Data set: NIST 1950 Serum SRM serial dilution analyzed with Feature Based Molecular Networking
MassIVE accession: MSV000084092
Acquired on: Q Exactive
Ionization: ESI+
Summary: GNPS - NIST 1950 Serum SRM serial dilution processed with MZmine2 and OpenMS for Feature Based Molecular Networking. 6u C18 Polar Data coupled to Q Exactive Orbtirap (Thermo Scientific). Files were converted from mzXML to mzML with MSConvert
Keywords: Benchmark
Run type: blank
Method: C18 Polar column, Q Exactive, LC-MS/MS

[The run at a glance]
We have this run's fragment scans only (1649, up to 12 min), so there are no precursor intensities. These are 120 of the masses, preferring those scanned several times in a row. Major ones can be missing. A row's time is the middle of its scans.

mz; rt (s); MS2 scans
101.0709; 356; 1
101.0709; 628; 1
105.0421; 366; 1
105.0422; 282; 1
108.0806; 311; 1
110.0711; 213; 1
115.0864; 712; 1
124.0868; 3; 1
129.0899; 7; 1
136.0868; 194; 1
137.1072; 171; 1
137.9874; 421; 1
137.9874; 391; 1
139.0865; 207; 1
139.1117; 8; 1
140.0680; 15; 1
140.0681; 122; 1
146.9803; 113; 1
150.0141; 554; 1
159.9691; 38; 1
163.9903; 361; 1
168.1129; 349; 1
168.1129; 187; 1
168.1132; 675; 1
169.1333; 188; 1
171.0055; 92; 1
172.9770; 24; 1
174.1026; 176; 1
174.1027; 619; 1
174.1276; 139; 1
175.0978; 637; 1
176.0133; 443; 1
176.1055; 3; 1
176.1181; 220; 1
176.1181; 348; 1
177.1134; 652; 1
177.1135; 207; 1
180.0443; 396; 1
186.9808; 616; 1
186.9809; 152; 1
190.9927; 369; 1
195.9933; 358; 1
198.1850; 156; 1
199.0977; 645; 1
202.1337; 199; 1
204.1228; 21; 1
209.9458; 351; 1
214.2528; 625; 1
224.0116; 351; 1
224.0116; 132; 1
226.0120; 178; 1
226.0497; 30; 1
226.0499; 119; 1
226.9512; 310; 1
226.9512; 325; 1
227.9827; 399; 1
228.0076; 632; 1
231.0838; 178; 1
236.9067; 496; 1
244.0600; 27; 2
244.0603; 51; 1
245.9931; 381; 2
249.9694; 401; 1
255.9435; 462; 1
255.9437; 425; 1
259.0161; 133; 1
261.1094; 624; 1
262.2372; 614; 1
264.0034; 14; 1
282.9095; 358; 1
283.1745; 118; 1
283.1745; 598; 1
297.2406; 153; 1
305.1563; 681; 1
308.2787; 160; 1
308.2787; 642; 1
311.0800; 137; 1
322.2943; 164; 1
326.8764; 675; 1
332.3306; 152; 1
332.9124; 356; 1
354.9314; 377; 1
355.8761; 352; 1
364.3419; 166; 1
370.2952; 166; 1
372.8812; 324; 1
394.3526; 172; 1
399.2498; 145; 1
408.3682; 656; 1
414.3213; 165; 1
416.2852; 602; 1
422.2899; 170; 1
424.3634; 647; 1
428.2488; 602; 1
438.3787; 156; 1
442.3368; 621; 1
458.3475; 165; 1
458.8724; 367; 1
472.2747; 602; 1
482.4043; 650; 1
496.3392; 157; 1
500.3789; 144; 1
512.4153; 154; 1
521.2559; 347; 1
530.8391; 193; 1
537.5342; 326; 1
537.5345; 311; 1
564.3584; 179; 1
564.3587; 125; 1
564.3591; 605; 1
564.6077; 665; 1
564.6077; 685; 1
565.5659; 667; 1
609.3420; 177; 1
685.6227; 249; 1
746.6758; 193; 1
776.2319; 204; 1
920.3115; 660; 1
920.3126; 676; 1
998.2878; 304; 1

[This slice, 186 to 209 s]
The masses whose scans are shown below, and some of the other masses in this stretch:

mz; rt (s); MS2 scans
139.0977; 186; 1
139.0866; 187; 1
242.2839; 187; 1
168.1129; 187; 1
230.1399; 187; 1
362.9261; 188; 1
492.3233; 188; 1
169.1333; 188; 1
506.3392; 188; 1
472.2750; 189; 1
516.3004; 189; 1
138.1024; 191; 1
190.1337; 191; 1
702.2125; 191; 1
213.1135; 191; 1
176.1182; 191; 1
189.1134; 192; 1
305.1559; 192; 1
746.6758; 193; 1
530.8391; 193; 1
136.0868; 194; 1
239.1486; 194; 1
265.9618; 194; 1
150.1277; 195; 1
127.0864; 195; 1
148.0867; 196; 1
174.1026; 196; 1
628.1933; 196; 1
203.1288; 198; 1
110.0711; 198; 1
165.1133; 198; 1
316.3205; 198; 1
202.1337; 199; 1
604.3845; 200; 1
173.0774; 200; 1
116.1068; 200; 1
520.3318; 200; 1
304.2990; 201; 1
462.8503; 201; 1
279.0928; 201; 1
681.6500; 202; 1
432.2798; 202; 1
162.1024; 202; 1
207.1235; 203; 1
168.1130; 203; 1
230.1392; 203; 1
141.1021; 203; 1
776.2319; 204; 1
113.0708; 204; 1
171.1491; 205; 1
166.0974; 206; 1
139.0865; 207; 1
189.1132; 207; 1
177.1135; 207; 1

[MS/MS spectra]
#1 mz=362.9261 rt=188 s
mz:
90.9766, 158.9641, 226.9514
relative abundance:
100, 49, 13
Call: Likely salt cluster ion.

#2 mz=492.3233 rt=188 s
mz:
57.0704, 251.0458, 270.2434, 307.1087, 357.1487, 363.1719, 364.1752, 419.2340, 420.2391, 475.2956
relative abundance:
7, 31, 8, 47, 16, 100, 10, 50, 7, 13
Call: Tentatively bis(2,4-ditert-butylphenyl) hydrogen phosphate, CC(C)(C)c1ccc(OP(=O)(O)Oc2ccc(C(C)(C)C)cc2C(C)(C)C)c(C(C)(C)C)c1 (C28H43O4P, [M+NH4]+).
Chance of each structure for C28H43O4P [M+NH4]+:
0.64 bis(2,4-ditert-butylphenyl) hydrogen phosphate, CC(C)(C)c1ccc(OP(=O)(O)Oc2ccc(C(C)(C)C)cc2C(C)(C)C)c(C(C)(C)C)c1
0.04 bis(2,6-ditert-butylphenyl) hydrogen phosphate, CC(C)(C)c1cccc(C(C)(C)C)c1OP(=O)(O)Oc1c(C(C)(C)C)cccc1C(C)(C)C
0.03 bis(3,5-ditert-butylphenyl) hydrogen phosphate, CC(C)(C)c1cc(OP(=O)(O)Oc2cc(C(C)(C)C)cc(C(C)(C)C)c2)cc(C(C)(C)C)c1
0.29 none of these
Annotated peaks:
475.2956 = C28H44O4P+ loss of NH3
419.2340 = C24H36O4P+ loss of C4H11N
363.1719 = C20H28O4P+ loss of C8H19N
307.1087 = C16H20O4P+ loss of C12H27N
251.0458 = C12H12O4P+
57.0704 = C4H9+

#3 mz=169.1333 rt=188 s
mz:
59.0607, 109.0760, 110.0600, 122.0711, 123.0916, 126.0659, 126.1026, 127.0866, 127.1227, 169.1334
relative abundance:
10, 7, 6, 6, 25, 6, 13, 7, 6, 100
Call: Composition C9H17N2O+; not identified further.
Annotated peaks:
169.1334 = C9H17N2O+ precursor
127.1227 = C7H15N2+ loss of C2H2O
127.0866 = C6H11N2O+ loss of C3H6
123.0916 = C7H11N2+ loss of C2H6O
110.0600 = C6H8NO+ loss of C3H9N
109.0760 = C6H9N2+ loss of C3H8O
59.0607 = C2H7N2+ loss of C7H10O

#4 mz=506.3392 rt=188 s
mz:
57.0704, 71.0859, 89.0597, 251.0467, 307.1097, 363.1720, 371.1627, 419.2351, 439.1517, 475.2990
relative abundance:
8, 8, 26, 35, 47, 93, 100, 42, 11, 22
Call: Mass differences fit CH5N to 475.2990.

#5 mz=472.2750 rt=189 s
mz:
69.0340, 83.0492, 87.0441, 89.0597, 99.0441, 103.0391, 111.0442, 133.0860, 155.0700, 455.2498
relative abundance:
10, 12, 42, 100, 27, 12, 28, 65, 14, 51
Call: Ion C20H42NO11+, likely [M+NH4]+ of C20H38O11; structure open.
Chance of each structure for C20H38O11 [M+NH4]+:
0.12 OCCOCCOCCOCCOC1COC2C(OCCOCCOCCO)COC12 (in silico)
0.03 OCCOCCOCCOCCOC=COC=COCCOCCOCCOCCO (in silico)
0.85 none of these
Annotated peaks:
455.2498 = C20H39O11+ loss of NH3
155.0700 = C8H11O3+
133.0860 = C6H13O3+
111.0442 = C6H7O2+
103.0391 = C4H7O3+
99.0441 = C5H7O2+
89.0597 = C4H9O2+
87.0441 = C4H7O2+
83.0492 = C5H7O+
69.0340 = C4H5O+

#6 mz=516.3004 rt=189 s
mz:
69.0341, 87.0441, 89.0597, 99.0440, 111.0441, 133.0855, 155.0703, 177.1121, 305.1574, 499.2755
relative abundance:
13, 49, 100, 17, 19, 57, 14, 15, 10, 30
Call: Ion C22H46NO12+, likely [M+NH4]+ of C22H42O12; structure open.
Chance of each structure for C22H42O12 [M+NH4]+:
0.35 OCCOCCOCCOCCOC1COC2C(OCCOCCOCCOCCO)COC12
0.16 O=C(CCCCC(=O)OCCOCCOCCOCCO)OCCOCCOCCOCCO
0.49 none of these
Annotated peaks:
499.2755 = C22H43O12+ loss of NH3
177.1121 = C8H17O4+
155.0703 = C8H11O3+
133.0855 = C6H13O3+
111.0441 = C6H7O2+
99.0440 = C5H7O2+
89.0597 = C4H9O2+
87.0441 = C4H7O2+
69.0341 = C4H5O+

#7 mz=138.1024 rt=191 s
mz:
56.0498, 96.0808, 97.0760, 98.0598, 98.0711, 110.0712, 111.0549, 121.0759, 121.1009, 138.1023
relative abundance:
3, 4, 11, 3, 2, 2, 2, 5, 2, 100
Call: Composition C7H12N3+; not identified further.
Annotated peaks:
138.1023 = C7H12N3+ precursor
121.0759 = C7H9N2+ loss of NH3
110.0712 = C5H8N3+ loss of C2H4
98.0711 = C4H8N3+ loss of C3H4
97.0760 = C5H9N2+ loss of C2H3N
96.0808 = C6H10N+ loss of CH2N2
56.0498 = C3H6N+ loss of C4H6N2

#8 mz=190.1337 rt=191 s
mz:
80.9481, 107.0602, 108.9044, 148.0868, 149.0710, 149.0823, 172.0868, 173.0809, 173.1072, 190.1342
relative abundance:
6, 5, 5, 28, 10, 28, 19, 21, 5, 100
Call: Ion formula probably C11H16N3+.

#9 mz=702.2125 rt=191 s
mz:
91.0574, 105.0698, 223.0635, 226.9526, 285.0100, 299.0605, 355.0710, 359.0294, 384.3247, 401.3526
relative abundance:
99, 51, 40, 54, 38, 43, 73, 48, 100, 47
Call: Unknown.

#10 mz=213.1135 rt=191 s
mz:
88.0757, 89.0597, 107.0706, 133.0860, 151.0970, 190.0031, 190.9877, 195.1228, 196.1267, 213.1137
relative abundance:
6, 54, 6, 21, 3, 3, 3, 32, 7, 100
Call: Not annotated.

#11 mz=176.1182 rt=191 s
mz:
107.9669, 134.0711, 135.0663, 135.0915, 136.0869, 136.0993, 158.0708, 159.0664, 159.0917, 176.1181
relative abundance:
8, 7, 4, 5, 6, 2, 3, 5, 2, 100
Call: Composition C10H14N3+; not identified further.
Annotated peaks:
176.1181 = C10H14N3+ precursor
159.0917 = C10H11N2+ loss of NH3
136.0993 = C8H12N2+•
136.0869 = C7H10N3+ loss of C3H4
135.0915 = C8H11N2+ loss of C2H3N
134.0711 = C7H8N3+ loss of C3H6

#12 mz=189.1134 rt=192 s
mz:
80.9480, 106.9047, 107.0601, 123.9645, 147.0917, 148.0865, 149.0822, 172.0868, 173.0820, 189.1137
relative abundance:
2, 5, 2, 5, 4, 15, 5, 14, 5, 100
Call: Composition C10H13N4+; not identified further.
Annotated peaks:
189.1137 = C10H13N4+ precursor
173.0820 = C9H9N4+ loss of CH4
172.0868 = C10H10N3+ loss of NH3
149.0822 = C7H9N4+ loss of C3H4
148.0865 = C8H10N3+ loss of C2H3N
147.0917 = C9H11N2+ loss of CH2N2
107.0601 = C6H7N2+ loss of C4H6N2

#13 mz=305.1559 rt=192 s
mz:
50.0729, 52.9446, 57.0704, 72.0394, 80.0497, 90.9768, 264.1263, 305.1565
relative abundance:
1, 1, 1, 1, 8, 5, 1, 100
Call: Composition C12H26NaO7+; not identified further. Another ion of the same compound would help confirm this.

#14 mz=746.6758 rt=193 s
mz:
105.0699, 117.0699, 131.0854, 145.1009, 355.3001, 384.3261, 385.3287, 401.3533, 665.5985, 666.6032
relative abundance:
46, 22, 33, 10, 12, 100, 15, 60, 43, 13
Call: Not annotated.

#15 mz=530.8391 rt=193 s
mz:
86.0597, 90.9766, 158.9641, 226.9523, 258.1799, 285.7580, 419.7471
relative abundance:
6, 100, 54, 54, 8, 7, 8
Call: Probably not a sample metabolite as such: salt cluster ion, C5H9O12Cl2Na7K+.

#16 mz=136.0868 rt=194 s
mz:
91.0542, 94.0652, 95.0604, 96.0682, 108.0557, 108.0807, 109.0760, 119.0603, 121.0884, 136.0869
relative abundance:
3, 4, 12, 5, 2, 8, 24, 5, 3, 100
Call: Composition C7H10N3+; not identified further.
Annotated peaks:
136.0869 = C7H10N3+ precursor
119.0603 = C7H7N2+ loss of NH3
109.0760 = C6H9N2+ loss of HCN
108.0557 = C5H6N3+ loss of C2H4
95.0604 = C5H7N2+ loss of C2H3N
94.0652 = C6H8N+ loss of CH2N2

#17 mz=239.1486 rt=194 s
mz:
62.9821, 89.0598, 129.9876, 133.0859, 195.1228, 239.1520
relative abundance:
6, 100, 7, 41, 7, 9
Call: [M+H]+ of C10H22O6; probably pentaethylene glycol, OCCOCCOCCOCCOCCO or a near isomer. Likely class: Organooxygen compounds.
Chance of each structure for C10H22O6 [M+H]+:
0.44 pentaethylene glycol, OCCOCCOCCOCCOCCO
0.56 none of these
Annotated peaks:
195.1228 = C8H19O5+ loss of C2H4O
133.0859 = C6H13O3+ loss of C4H10O3
89.0598 = C4H9O2+ loss of C6H14O4

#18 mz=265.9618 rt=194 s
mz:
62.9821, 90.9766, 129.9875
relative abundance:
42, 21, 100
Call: Likely inorganic or metal-containing ion.

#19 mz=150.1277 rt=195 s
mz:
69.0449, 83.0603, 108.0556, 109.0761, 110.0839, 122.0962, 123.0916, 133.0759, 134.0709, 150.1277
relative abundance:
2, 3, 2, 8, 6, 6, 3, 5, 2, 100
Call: Composition C10H16N+; not identified further.

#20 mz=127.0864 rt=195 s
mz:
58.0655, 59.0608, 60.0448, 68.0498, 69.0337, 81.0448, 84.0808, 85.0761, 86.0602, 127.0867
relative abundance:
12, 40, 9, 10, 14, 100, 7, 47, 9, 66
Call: Ion C6H11N2O+, likely [M+H]+ of C6H10N2O; structure open.
Annotated peaks:
127.0867 = C6H11N2O+ precursor
86.0602 = C4H8NO+ loss of C2H3N
85.0761 = C4H9N2+ loss of C2H2O
84.0808 = C5H10N+ loss of HNCO
81.0448 = C4H5N2+ loss of C2H6O
69.0337 = C4H5O+ loss of C2H6N2
68.0498 = C4H6N+ loss of C2H5NO
60.0448 = C2H6NO+ loss of C4H5N
59.0608 = C2H7N2+ loss of C4H4O
58.0655 = C3H8N+ loss of C3H3NO

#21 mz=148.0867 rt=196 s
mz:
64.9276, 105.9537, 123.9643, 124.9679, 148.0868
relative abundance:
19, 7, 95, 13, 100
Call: Composition C8H10N3+; not identified further. Another ion of the same compound would help confirm this.

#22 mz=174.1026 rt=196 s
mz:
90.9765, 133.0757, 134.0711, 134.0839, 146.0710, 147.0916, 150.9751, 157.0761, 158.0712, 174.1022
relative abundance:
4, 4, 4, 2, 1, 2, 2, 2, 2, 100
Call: Ion formula probably C10H12N3+.
Annotated peaks:
174.1022 = C10H12N3+ precursor
158.0712 = C9H8N3+ loss of CH4
157.0761 = C10H9N2+ loss of NH3
147.0916 = C9H11N2+ loss of HCN
146.0710 = C8H8N3+ loss of C2H4
134.0839 = C8H10N2+•
134.0711 = C7H8N3+ loss of C3H4
133.0757 = C8H9N2+ loss of C2H3N

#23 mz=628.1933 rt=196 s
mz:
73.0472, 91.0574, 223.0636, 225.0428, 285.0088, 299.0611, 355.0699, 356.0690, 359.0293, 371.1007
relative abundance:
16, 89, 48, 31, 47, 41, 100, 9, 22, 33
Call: Likely siloxane background ion.

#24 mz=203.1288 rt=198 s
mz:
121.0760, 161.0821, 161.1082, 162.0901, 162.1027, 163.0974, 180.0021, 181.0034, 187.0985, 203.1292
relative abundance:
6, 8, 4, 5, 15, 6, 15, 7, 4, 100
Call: Ion formula probably C11H15N4+.
Annotated peaks:
203.1292 = C11H15N4+ precursor
187.0985 = C10H11N4+ loss of CH4
163.0974 = C8H11N4+ loss of C3H4
162.1027 = C9H12N3+ loss of C2H3N
162.0901 = C8H10N4+•
161.1082 = C10H13N2+ loss of CH2N2
161.0821 = C8H9N4+ loss of C3H6
121.0760 = C7H9N2+ loss of C4H6N2

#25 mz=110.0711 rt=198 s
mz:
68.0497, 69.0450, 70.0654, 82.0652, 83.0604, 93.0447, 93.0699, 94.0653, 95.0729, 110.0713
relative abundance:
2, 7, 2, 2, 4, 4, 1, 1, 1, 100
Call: Composition C5H8N3+; not identified further.
Annotated peaks:
110.0713 = C5H8N3+ precursor
93.0447 = C5H5N2+ loss of NH3
83.0604 = C4H7N2+ loss of HCN
70.0654 = C4H8N+ loss of CN2
69.0450 = C3H5N2+ loss of C2H3N
68.0497 = C4H6N+ loss of CH2N2

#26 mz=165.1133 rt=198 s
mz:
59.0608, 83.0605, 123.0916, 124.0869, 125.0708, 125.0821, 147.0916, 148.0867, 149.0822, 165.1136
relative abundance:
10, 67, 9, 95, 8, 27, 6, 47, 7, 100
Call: Composition C8H13N4+; not identified further.
Annotated peaks:
165.1136 = C8H13N4+ precursor
149.0822 = C7H9N4+ loss of CH4
148.0867 = C8H10N3+ loss of NH3
125.0821 = C5H9N4+ loss of C3H4
124.0869 = C6H10N3+ loss of C2H3N
123.0916 = C7H11N2+ loss of CH2N2
83.0605 = C4H7N2+ loss of C4H6N2
59.0608 = C2H7N2+ loss of C6H6N2

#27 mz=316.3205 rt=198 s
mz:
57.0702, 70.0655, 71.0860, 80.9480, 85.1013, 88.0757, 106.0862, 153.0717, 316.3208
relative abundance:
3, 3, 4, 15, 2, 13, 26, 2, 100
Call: Composition C19H42NO2+; not identified further.
Annotated peaks:
316.3208 = C19H42NO2+ precursor
85.1013 = C6H13+
71.0860 = C5H11+
57.0702 = C4H9+

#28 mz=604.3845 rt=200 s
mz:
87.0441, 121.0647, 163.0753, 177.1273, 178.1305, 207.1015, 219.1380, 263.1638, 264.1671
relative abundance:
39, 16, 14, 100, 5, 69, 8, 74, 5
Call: Tentatively Cc1cc(CCC(=O)OCCOCCOCCOC(=O)CCc2cc(C)c(O)c(C(C)(C)C)c2)cc(C(C)(C)C)c1O (C34H50O8, [M+NH4]+).
Chance of each structure for C34H50O8 [M+NH4]+:
0.65 Cc1cc(CCC(=O)OCCOCCOCCOC(=O)CCc2cc(C)c(O)c(C(C)(C)C)c2)cc(C(C)(C)C)c1O
0.35 none of these
Annotated peaks:
263.1638 = C16H23O3+
219.1380 = C14H19O2+
207.1015 = C12H15O3+
177.1273 = C12H17O+
163.0753 = C10H11O2+
121.0647 = C8H9O+
87.0441 = C4H7O2+

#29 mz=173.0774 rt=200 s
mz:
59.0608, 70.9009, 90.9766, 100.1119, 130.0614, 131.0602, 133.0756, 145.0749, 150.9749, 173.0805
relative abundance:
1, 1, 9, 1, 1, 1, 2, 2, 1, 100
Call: No annotation.

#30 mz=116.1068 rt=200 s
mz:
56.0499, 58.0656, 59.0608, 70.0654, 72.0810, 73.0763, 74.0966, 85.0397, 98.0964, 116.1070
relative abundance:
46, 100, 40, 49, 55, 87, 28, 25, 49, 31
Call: Composition C6H14NO+; not identified further.
Annotated peaks:
116.1070 = C6H14NO+ precursor
98.0964 = C6H12N+ loss of H2O
74.0966 = C4H12N+ loss of C2H2O
72.0810 = C4H10N+ loss of C2H4O
70.0654 = C4H8N+ loss of C2H6O
58.0656 = C3H8N+ loss of C3H6O
56.0499 = C3H6N+ loss of C3H8O

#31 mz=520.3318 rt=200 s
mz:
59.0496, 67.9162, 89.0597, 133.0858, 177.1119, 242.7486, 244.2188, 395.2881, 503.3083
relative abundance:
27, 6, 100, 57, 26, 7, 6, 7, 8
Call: undecaethylene glycol, OCCOCCOCCOCCOCCOCCOCCOCCOCCOCCOCCO or a close isomer (C22H46O12, [M+NH4]+). Likely class: Organooxygen compounds.
Chance of each structure for C22H46O12 [M+NH4]+:
0.46 undecaethylene glycol, OCCOCCOCCOCCOCCOCCOCCOCCOCCOCCOCCO
0.54 none of these
Annotated peaks:
503.3083 = C22H47O12+ loss of NH3
177.1119 = C8H17O4+
133.0858 = C6H13O3+
89.0597 = C4H9O2+
59.0496 = C3H7O+

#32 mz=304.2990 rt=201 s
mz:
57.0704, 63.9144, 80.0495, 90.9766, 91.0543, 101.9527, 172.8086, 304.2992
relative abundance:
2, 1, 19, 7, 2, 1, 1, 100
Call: [M]+ of C21H38N; probably Cetylpyridinium, CCCCCCCCCCCCCCCC[n+]1ccccc1 or a near isomer.
Chance of each structure for C21H38N [M]+:
0.46 Cetylpyridinium, CCCCCCCCCCCCCCCC[n+]1ccccc1
0.54 none of these
Annotated peaks:
304.2992 = C21H38N+ precursor
91.0543 = C7H7+
80.0495 = C5H6N+
57.0704 = C4H9+

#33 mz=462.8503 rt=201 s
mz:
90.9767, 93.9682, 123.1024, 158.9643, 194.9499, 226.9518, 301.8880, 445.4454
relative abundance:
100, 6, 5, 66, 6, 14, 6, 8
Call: Probably not a sample metabolite as such: salt cluster ion, C4H8O10Cl2Na6K+.

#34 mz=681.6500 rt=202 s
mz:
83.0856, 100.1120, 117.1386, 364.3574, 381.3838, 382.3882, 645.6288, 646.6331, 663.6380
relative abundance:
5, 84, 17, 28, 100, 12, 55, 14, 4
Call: Ion C42H85N2O4+, likely [M+H]+ of C42H84N2O4; structure open. Likely class: Fatty Acyls.
Annotated peaks:
663.6380 = C42H83N2O3+ loss of H2O
645.6288 = C42H81N2O2+ loss of 2 H2O
381.3838 = C24H49N2O+
364.3574 = C24H46NO+
117.1386 = C6H17N2+
100.1120 = C6H14N+
83.0856 = C6H11+

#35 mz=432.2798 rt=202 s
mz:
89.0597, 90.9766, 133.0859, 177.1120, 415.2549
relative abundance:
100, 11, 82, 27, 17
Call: Nonaethylene glycol, OCCOCCOCCOCCOCCOCCOCCOCCOCCO or a close isomer (C18H38O10, [M+NH4]+). Likely class: Organooxygen compounds.
Chance of each structure for C18H38O10 [M+NH4]+:
0.43 Nonaethylene glycol, OCCOCCOCCOCCOCCOCCOCCOCCOCCO
0.57 none of these
Annotated peaks:
415.2549 = C18H39O10+ loss of NH3
177.1120 = C8H17O4+
133.0859 = C6H13O3+
89.0597 = C4H9O2+

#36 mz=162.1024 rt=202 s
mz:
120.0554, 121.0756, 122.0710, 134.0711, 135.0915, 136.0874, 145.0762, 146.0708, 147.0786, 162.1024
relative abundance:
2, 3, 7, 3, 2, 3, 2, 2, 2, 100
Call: Composition C9H12N3+; not identified further.
Annotated peaks:
162.1024 = C9H12N3+ precursor
147.0786 = C8H9N3+•
146.0708 = C8H8N3+ loss of CH4
145.0762 = C9H9N2+ loss of NH3
136.0874 = C7H10N3+ loss of C2H2
135.0915 = C8H11N2+ loss of HCN
134.0711 = C7H8N3+ loss of C2H4
122.0710 = C6H8N3+ loss of C3H4
121.0756 = C7H9N2+ loss of C2H3N
120.0554 = C6H6N3+ loss of C3H6

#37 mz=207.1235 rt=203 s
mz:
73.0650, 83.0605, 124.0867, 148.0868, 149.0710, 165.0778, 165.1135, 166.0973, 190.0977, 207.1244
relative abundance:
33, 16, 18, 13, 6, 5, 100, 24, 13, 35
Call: Composition C10H15N4O+; not identified further.
Annotated peaks:
207.1244 = C10H15N4O+ precursor
190.0977 = C10H12N3O+ loss of NH3
166.0973 = C8H12N3O+ loss of C2H3N
165.1135 = C8H13N4+ loss of C2H2O
165.0778 = C7H9N4O+ loss of C3H6
149.0710 = C8H9N2O+ loss of C2H6N2
148.0868 = C8H10N3+ loss of C2H5NO
124.0867 = C6H10N3+ loss of C4H5NO
83.0605 = C4H7N2+ loss of C6H8N2O
73.0650 = C4H9O+ loss of C6H6N4

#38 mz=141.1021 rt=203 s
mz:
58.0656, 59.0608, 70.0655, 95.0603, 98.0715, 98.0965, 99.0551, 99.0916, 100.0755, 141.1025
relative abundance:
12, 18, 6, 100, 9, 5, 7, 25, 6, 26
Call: Ion C7H13N2O+, likely [M+H]+ of C7H12N2O; structure open.
Annotated peaks:
141.1025 = C7H13N2O+ precursor
100.0755 = C5H10NO+ loss of C2H3N
99.0916 = C5H11N2+ loss of C2H2O
99.0551 = C4H7N2O+ loss of C3H6
98.0965 = C6H12N+ loss of HNCO
95.0603 = C5H7N2+ loss of C2H6O
70.0655 = C4H8N+ loss of C3H5NO
59.0608 = C2H7N2+ loss of C5H6O
58.0656 = C3H8N+ loss of C4H5NO

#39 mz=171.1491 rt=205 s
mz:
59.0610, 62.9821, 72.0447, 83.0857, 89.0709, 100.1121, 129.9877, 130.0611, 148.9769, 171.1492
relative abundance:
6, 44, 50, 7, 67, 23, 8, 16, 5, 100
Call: Ion C9H19N2O+, likely [M+H]+ of C9H18N2O; structure open.
Annotated peaks:
171.1492 = C9H19N2O+ precursor
100.1121 = C6H14N+ loss of C3H5NO
89.0709 = C3H9N2O+ loss of C6H10
83.0857 = C6H11+ loss of C3H8N2O
72.0447 = C3H6NO+ loss of C6H13N
59.0610 = C2H7N2+ loss of C7H12O

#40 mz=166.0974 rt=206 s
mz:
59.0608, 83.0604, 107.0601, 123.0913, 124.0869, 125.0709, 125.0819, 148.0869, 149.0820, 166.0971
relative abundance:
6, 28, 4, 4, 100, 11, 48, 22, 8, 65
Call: Composition C8H12N3O+; not identified further.
Annotated peaks:
166.0971 = C8H12N3O+ precursor
148.0869 = C8H10N3+ loss of H2O
125.0709 = C6H9N2O+ loss of C2H3N
124.0869 = C6H10N3+ loss of C2H2O
123.0913 = C7H11N2+ loss of HNCO
107.0601 = C6H7N2+ loss of C2H5NO
83.0604 = C4H7N2+ loss of C4H5NO
59.0608 = C2H7N2+ loss of C6H5NO

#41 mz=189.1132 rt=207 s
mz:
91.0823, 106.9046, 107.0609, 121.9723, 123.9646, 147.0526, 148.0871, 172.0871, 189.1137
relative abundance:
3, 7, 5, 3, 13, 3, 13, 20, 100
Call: Composition C10H13N4+; not identified further. Another ion of the same compound would help confirm this.
Annotated peaks:
189.1137 = C10H13N4+ precursor
172.0871 = C10H10N3+ loss of NH3
148.0871 = C8H10N3+ loss of C2H3N
107.0609 = C6H7N2+ loss of C4H6N2

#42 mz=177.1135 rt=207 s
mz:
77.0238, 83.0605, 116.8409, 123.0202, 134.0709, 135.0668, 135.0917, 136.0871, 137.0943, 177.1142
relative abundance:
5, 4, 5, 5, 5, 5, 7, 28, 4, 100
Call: Composition C9H13N4+; not identified further.
Annotated peaks:
177.1142 = C9H13N4+ precursor
137.0943 = C7H11N3+•
136.0871 = C7H10N3+ loss of C2H3N
135.0917 = C8H11N2+ loss of CH2N2
135.0668 = C6H7N4+ loss of C3H6
134.0709 = C7H8N3+ loss of C2H5N
83.0605 = C4H7N2+ loss of C5H6N2

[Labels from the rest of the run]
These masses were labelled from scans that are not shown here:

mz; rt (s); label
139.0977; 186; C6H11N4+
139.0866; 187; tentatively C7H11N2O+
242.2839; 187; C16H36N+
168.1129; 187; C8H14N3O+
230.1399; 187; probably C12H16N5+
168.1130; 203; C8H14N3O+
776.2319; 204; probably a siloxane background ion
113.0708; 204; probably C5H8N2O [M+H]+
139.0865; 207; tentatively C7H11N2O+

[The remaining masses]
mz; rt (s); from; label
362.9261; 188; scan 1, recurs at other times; probably a salt cluster ion (perhaps background, or a peak's tail)
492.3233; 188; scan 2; tentatively bis(2,4-ditert-butylphenyl) hydrogen phosphate, C28H43O4P [M+NH4]+, usually a lab contaminant
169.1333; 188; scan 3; C9H17N2O+
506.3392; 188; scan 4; unknown
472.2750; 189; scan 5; probably C20H38O11 [M+NH4]+
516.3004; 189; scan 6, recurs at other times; probably C22H42O12 [M+NH4]+ (perhaps background, or a peak's tail)
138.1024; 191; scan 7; C7H12N3+
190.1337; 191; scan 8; tentatively C11H16N3+
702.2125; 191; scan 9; unknown
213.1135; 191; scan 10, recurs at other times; unknown (perhaps background, or a peak's tail)
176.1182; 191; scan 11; C10H14N3+
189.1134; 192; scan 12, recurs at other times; C10H13N4+ (perhaps background, or a peak's tail)
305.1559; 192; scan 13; probably C12H26NaO7+
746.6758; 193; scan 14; unknown
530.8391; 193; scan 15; probably a salt cluster ion
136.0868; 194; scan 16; C7H10N3+
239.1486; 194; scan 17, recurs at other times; likely pentaethylene glycol or an isomer, C10H22O6 [M+H]+, usually a lab contaminant (perhaps background, or a peak's tail)
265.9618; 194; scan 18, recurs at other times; probably an inorganic or metal-containing ion (perhaps background, or a peak's tail)
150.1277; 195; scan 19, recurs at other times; probably C10H16N+ (perhaps background, or a peak's tail)
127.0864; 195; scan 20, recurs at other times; probably C6H10N2O [M+H]+ (perhaps background, or a peak's tail)
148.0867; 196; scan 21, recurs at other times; probably C8H10N3+ (perhaps background, or a peak's tail)
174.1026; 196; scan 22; tentatively C10H12N3+
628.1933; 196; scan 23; probably a siloxane background ion
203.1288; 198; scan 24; tentatively C11H15N4+
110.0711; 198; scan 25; C5H8N3+
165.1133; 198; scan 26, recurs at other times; C8H13N4+ (perhaps background, or a peak's tail)
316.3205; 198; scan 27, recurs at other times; C19H42NO2+ (perhaps background, or a peak's tail)
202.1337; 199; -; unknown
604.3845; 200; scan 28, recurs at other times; tentatively Cc1cc(CCC(=O)OCCOCCOCCOC(=O)CCc2cc(C)c(O)c(C(C)(C)C)c2)cc(C(C)(C)C)c1O, C34H50O8 [M+NH4]+, usually a lab contaminant (perhaps background, or a peak's tail)
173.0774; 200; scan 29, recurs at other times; unknown (perhaps background, or a peak's tail)
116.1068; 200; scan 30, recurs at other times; C6H14NO+ (perhaps background, or a peak's tail)
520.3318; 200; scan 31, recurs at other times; undecaethylene glycol or an isomer, C22H46O12 [M+NH4]+, usually a lab contaminant (perhaps background, or a peak's tail)
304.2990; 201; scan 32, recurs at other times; likely Cetylpyridinium or an isomer, C21H38N [M]+, usually a lab contaminant (perhaps background, or a peak's tail)
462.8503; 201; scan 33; probably a salt cluster ion
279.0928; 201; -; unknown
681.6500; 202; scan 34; probably C42H84N2O4 [M+H]+
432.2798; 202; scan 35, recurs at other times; Nonaethylene glycol or an isomer, C18H38O10 [M+NH4]+, usually a lab contaminant (perhaps background, or a peak's tail)
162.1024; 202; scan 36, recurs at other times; C9H12N3+ (perhaps background, or a peak's tail)
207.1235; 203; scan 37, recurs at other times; C10H15N4O+ (perhaps background, or a peak's tail)
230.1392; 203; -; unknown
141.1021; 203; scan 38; probably C7H12N2O [M+H]+
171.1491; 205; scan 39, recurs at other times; probably C9H18N2O [M+H]+ (perhaps background, or a peak's tail)
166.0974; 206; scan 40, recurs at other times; C8H12N3O+ (perhaps background, or a peak's tail)
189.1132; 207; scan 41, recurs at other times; probably C10H13N4+ (perhaps background, or a peak's tail)
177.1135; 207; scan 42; C9H13N4+